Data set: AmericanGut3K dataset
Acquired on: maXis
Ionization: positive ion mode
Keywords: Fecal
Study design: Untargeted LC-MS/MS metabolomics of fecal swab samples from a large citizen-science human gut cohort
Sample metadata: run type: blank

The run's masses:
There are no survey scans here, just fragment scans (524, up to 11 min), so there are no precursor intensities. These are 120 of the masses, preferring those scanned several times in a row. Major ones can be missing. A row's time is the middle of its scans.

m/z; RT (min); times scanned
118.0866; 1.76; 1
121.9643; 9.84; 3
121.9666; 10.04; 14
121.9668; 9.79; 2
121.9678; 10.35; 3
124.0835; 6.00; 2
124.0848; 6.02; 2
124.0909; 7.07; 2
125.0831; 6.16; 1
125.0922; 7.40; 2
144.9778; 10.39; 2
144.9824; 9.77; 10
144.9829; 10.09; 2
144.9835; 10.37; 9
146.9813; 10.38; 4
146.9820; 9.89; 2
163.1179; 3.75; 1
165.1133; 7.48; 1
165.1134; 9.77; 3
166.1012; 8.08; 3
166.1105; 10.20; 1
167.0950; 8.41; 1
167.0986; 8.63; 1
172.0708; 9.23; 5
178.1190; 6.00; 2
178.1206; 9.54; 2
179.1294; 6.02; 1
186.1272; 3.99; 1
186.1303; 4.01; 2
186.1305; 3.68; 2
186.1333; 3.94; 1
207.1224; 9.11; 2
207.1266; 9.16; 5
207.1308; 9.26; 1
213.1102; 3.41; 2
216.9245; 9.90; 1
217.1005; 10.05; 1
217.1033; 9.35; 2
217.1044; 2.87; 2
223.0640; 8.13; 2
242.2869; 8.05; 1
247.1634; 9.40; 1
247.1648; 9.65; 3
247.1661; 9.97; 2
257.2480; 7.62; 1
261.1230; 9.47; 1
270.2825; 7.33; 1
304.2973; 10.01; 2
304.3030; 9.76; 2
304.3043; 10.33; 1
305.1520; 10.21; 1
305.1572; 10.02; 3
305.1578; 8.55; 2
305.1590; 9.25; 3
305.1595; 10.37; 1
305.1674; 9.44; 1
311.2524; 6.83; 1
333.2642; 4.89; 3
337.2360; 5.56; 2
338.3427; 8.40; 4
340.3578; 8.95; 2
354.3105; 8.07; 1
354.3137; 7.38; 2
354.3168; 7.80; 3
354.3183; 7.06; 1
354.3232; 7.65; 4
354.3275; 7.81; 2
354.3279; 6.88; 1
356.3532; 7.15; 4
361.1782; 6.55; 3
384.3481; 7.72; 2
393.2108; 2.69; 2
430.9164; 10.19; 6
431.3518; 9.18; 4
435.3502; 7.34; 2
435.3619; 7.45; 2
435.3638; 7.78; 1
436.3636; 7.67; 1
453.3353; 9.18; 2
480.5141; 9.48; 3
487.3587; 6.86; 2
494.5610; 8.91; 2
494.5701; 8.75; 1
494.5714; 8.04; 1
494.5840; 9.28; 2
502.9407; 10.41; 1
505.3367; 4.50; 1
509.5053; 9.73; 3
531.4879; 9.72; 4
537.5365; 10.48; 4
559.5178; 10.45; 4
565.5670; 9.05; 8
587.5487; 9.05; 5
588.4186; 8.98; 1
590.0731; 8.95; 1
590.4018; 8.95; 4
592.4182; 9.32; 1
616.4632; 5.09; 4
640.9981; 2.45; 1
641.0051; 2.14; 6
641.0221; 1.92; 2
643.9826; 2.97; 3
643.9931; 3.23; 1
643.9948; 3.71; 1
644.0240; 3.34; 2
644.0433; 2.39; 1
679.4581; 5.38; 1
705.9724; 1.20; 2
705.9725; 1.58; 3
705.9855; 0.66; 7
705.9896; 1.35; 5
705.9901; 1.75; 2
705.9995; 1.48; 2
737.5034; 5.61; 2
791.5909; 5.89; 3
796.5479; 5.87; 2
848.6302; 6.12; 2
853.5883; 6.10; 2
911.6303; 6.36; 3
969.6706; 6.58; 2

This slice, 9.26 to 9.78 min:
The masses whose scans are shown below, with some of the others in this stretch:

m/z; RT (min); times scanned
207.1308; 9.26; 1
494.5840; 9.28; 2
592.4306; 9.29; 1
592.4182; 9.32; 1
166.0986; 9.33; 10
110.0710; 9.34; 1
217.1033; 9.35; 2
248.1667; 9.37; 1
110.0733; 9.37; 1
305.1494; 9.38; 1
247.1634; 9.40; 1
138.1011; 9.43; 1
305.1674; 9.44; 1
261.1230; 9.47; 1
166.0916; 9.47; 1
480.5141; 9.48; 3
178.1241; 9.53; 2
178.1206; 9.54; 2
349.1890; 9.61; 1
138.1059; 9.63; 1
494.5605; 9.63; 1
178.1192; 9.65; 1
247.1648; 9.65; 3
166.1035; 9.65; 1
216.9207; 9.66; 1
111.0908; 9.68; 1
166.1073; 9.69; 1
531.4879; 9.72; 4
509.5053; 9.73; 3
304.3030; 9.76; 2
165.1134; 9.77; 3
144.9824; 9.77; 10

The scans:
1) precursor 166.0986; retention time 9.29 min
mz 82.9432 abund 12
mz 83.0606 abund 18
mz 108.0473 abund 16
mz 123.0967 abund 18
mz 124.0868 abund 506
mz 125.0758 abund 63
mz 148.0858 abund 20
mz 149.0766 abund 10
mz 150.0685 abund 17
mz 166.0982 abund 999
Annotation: Likely formula C8H11N3O ([M+H]+, ion C8H12N3O+). This scan alone may not settle the call. Estimated probability 0.73.
Ranked candidates for C8H11N3O [M+H]+:
  N-(2,5-dimethylpyrimidin-4-yl)acetamide, CC(=O)Nc1nc(C)ncc1C (in silico), p=6%
  N-(2,6-dimethylpyrimidin-4-yl)acetamide, CC(=O)Nc1cc(C)nc(C)n1 (in silico), p=4%
  N-(4,6-dimethylpyrimidin-2-yl)acetamide, CC(=O)Nc1nc(C)cc(C)n1, p=4%
  something else, p=86%
Assigned peaks:
  124.0868 C6H10N3+ (C2H2O lost)
  166.0982 precursor

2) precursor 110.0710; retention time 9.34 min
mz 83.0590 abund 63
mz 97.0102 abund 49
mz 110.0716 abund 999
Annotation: Ion formula probably C5H8N3+. This scan alone may not settle the call.

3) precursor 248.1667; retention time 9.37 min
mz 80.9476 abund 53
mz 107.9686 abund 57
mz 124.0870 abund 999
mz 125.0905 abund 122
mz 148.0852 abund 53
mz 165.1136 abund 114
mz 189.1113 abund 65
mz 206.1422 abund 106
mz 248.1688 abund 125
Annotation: Ion formula probably C11H23N2O4+. The selected precursor is its M+1 isotope peak. Estimated probability 0.66.

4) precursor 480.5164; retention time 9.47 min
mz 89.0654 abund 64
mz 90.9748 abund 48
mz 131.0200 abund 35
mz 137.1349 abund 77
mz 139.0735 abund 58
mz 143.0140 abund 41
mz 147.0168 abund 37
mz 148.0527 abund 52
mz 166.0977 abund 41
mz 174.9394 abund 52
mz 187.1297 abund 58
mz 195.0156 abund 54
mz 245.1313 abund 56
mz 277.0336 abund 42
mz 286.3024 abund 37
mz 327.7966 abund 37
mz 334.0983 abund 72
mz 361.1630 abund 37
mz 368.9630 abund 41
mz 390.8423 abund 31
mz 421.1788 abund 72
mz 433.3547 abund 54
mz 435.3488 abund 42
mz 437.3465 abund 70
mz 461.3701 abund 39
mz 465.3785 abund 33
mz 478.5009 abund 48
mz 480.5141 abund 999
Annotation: Ion formula probably C32H66NO+. This scan alone may not settle the call.

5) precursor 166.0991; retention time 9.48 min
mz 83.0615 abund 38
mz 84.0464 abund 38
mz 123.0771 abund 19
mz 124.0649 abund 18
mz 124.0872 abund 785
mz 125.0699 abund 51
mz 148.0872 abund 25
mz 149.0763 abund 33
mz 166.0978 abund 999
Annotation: Likely formula C8H11N3O ([M+H]+, ion C8H12N3O+). Estimated probability 0.82.
Ranked candidates for C8H11N3O [M+H]+:
  N-(2,4-diaminophenyl)acetamide, CC(=O)Nc1ccc(N)cc1N, p=6%
  CC(=O)Nc1ccc(C)c(N)n1 (in silico), p=5%
  CC(=O)Nc1nc(N)ccc1C (in silico), p=4%
  CC(=O)Nc1cc(C)cc(N)n1 (in silico), p=4%
  something else, p=81%
Assigned peaks:
  124.0872 C6H10N3+ (C2H2O lost)
  125.0699 C6H9N2O+ (C2H3N lost)
  166.0978 precursor

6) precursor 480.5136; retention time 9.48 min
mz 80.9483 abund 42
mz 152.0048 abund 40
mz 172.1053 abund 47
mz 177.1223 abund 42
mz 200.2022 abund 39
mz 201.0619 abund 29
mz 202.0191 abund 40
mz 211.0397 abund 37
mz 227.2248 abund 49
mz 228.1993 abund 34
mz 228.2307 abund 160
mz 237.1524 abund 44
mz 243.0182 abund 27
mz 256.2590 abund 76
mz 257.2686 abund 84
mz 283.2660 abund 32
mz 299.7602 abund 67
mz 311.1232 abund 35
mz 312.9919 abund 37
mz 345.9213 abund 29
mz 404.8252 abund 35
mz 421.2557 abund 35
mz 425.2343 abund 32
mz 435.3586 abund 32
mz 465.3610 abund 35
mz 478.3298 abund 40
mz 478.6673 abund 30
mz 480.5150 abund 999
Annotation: Ion formula probably C32H66NO+.

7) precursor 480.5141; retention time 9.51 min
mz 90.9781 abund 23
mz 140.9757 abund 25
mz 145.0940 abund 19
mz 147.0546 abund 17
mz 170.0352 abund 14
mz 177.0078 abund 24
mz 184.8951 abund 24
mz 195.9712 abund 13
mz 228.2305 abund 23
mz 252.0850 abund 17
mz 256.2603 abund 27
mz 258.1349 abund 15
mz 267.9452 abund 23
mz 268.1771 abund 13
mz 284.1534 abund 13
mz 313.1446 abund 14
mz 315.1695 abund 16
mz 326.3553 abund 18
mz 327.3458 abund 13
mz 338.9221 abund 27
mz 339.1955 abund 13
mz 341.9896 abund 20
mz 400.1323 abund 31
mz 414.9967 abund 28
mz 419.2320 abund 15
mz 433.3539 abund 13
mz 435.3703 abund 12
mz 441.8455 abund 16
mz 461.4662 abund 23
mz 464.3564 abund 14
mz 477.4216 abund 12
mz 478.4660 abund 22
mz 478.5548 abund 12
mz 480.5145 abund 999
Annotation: Ion formula probably C32H66NO+.

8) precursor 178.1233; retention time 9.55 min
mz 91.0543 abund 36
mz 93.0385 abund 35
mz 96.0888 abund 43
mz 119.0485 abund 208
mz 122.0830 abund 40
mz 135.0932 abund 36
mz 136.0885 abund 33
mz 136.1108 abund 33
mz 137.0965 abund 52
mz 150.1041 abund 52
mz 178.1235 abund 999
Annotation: Likely formula C11H15NO ([M+H]+, ion C11H16NO+). Estimated probability 0.75.
Assigned peaks:
  91.0543 C7H7+ (C4H9NO lost)
  119.0485 C8H7O+ (C3H9N lost)
  136.0885 C9H12O+•
  136.1108 C9H14N+ (C2H2O lost)
  137.0965 C9H13O+ (C2H3N lost)
  150.1041 C10H14O+•
  178.1235 precursor

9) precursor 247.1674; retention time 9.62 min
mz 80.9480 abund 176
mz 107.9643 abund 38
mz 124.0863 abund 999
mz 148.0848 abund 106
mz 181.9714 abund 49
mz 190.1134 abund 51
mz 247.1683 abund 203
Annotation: Ion formula probably C12H19N6+. This scan alone may not settle the call. Estimated probability 0.88.
Assigned peaks:
  124.0863 C6H10N3+
  247.1683 precursor

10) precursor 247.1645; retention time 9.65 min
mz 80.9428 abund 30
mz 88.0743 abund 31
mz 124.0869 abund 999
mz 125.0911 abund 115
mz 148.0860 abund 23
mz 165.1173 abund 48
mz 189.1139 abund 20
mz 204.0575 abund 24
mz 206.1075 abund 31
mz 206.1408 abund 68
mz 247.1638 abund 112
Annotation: Composition C11H23N2O4+; not identified further. This scan alone may not settle the call.

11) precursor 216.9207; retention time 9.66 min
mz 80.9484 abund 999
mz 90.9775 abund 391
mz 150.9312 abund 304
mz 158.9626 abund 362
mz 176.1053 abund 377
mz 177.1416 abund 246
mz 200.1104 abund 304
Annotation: Likely inorganic or metal-containing ion. This scan alone may not settle the call. Estimated probability 0.67.

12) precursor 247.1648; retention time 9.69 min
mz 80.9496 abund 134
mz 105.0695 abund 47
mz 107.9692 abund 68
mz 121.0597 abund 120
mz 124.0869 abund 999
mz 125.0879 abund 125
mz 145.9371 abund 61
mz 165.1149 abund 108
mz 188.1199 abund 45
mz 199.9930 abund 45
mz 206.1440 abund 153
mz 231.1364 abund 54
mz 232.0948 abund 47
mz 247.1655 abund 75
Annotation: Ion formula probably C11H23N2O4+.

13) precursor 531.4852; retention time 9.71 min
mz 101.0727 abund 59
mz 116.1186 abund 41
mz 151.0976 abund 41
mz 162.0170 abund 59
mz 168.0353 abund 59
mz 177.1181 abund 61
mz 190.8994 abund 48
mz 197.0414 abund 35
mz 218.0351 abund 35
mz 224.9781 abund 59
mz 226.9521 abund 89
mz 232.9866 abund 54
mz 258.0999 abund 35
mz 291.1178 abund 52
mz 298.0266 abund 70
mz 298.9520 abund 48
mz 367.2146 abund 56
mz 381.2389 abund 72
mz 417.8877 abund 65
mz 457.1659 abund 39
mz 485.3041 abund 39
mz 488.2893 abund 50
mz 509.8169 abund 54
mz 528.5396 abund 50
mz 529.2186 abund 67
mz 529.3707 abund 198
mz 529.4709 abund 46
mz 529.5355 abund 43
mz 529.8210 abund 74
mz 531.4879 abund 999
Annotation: Ion formula probably C32H64N2NaO2+. Another ion of the same compound would help confirm this.

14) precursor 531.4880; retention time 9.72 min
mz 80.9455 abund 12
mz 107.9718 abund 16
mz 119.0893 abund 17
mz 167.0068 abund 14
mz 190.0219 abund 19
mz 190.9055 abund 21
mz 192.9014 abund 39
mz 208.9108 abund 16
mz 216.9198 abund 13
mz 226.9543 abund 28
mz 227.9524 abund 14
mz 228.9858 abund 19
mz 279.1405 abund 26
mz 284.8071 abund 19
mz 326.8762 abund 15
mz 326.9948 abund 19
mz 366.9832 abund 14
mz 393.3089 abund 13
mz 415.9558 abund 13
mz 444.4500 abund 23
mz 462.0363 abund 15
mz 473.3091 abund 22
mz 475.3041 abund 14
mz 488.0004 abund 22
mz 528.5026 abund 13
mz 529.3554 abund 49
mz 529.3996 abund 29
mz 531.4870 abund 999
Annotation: Ion formula probably C32H64N2NaO2+. Another ion of the same compound would help confirm this.

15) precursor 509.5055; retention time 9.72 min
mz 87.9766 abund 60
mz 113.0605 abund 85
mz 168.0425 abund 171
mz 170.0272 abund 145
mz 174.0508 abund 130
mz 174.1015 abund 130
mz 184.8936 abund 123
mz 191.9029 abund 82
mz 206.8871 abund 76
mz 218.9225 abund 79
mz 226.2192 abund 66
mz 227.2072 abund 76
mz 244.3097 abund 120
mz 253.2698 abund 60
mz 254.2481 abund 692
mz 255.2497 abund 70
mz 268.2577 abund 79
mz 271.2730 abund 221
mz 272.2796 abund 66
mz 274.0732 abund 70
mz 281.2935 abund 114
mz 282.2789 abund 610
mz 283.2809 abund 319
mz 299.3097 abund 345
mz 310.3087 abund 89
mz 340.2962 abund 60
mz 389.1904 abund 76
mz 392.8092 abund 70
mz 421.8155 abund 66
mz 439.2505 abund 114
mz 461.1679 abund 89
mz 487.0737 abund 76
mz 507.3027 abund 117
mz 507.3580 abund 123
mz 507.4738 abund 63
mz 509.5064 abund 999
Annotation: Ion formula probably C32H65N2O2+. This scan alone may not settle the call.

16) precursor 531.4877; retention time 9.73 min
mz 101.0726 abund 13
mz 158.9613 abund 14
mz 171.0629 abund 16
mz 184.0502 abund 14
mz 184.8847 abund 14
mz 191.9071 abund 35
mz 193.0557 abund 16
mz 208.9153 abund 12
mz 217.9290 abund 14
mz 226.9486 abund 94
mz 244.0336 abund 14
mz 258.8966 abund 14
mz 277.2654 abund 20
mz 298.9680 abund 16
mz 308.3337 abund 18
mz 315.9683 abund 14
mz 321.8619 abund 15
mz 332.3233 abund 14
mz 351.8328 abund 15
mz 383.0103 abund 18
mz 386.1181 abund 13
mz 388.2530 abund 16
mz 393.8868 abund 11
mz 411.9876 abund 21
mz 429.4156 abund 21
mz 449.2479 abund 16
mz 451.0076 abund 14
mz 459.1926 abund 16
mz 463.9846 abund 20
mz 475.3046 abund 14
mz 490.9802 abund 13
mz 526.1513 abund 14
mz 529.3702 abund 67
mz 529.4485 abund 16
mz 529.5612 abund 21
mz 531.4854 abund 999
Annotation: Ion formula probably C32H64N2NaO2+. Another ion of the same compound would help confirm this.

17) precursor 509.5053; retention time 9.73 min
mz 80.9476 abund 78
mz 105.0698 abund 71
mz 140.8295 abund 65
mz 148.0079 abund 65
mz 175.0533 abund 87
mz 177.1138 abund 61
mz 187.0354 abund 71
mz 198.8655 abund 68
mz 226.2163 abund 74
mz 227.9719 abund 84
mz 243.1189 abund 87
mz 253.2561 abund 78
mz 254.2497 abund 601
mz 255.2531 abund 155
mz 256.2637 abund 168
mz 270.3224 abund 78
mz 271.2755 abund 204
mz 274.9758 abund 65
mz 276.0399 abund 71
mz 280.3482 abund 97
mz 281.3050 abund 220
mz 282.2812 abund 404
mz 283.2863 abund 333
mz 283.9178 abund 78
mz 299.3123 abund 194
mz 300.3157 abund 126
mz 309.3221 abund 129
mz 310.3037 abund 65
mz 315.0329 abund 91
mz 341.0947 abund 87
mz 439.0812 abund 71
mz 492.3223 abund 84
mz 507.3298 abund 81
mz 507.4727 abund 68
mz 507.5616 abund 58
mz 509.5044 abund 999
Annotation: Ion formula probably C32H65N2O2+. This scan alone may not settle the call.

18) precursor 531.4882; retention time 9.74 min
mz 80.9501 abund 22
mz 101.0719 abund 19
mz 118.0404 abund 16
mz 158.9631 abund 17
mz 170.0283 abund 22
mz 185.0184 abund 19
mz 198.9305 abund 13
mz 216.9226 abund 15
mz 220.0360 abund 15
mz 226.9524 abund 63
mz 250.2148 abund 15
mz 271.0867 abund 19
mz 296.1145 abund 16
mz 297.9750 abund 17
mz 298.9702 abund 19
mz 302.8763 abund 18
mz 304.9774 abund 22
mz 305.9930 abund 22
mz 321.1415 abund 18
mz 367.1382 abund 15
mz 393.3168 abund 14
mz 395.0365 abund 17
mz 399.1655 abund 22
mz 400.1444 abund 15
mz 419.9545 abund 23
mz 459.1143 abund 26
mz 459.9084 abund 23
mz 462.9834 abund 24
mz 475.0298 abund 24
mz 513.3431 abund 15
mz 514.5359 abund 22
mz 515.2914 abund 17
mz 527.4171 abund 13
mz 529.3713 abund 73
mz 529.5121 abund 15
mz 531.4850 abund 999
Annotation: Ion formula probably C32H64N2NaO2+. Another ion of the same compound would help confirm this.

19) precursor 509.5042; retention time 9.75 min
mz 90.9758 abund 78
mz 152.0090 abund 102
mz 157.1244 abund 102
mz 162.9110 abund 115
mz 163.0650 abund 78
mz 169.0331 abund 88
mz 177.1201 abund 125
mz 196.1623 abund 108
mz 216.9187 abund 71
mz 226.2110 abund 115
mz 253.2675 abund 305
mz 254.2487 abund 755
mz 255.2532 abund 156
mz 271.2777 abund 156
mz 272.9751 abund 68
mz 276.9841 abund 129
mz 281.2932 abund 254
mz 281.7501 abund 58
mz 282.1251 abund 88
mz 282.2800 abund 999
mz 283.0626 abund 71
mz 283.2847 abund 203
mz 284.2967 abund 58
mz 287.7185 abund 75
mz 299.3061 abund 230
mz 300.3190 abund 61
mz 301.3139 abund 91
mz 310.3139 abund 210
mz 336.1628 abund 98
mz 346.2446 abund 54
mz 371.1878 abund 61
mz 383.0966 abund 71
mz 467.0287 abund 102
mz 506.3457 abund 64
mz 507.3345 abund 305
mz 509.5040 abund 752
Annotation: Ion formula probably C32H65N2O2+. Estimated probability 0.57. Likely class: Fatty Acyls.
Ranked candidates for C32H64N2O2 [M+H]+:
  N-[2-(tetradecanoylamino)ethyl]hexadecanamide, CCCCCCCCCCCCCCCC(=O)NCCNC(=O)CCCCCCCCCCCCC, p=7%
  N-[4-(tetradecanoylamino)butyl]tetradecanamide, CCCCCCCCCCCCCC(=O)NCCCCNC(=O)CCCCCCCCCCCCC, p=5%
  something else, p=88%
Assigned peaks:
  254.2487 C16H32NO+
  281.2932 C18H37N2+
  282.2800 C18H36NO+
  299.3061 C18H39N2O+
  509.5040 precursor

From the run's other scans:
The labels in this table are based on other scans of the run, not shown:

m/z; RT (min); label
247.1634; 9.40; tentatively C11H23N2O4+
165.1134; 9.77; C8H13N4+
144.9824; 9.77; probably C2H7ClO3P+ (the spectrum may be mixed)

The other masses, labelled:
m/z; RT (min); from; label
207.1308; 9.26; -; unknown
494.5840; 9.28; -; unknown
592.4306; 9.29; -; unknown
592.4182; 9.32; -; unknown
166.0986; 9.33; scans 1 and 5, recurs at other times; probably C8H11N3O [M+H]+ (perhaps background, or a peak's tail)
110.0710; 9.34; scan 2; tentatively C5H8N3+
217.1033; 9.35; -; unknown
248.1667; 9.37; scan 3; perhaps an isotope peak of C11H23N2O4+
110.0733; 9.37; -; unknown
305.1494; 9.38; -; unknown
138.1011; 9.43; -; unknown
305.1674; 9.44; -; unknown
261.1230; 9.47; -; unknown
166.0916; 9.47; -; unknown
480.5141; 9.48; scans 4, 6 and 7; tentatively C32H66NO+
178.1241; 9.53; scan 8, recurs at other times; probably C11H15NO [M+H]+ (perhaps background, or a peak's tail)
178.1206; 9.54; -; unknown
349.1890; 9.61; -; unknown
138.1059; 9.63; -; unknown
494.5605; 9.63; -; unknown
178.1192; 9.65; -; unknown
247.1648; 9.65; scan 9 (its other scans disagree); tentatively C12H19N6+
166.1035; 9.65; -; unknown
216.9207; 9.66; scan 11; probably an inorganic or metal-containing ion
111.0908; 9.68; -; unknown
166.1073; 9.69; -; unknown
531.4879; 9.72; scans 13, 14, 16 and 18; tentatively C32H64N2NaO2+
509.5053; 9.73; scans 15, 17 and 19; tentatively C32H65N2O2+
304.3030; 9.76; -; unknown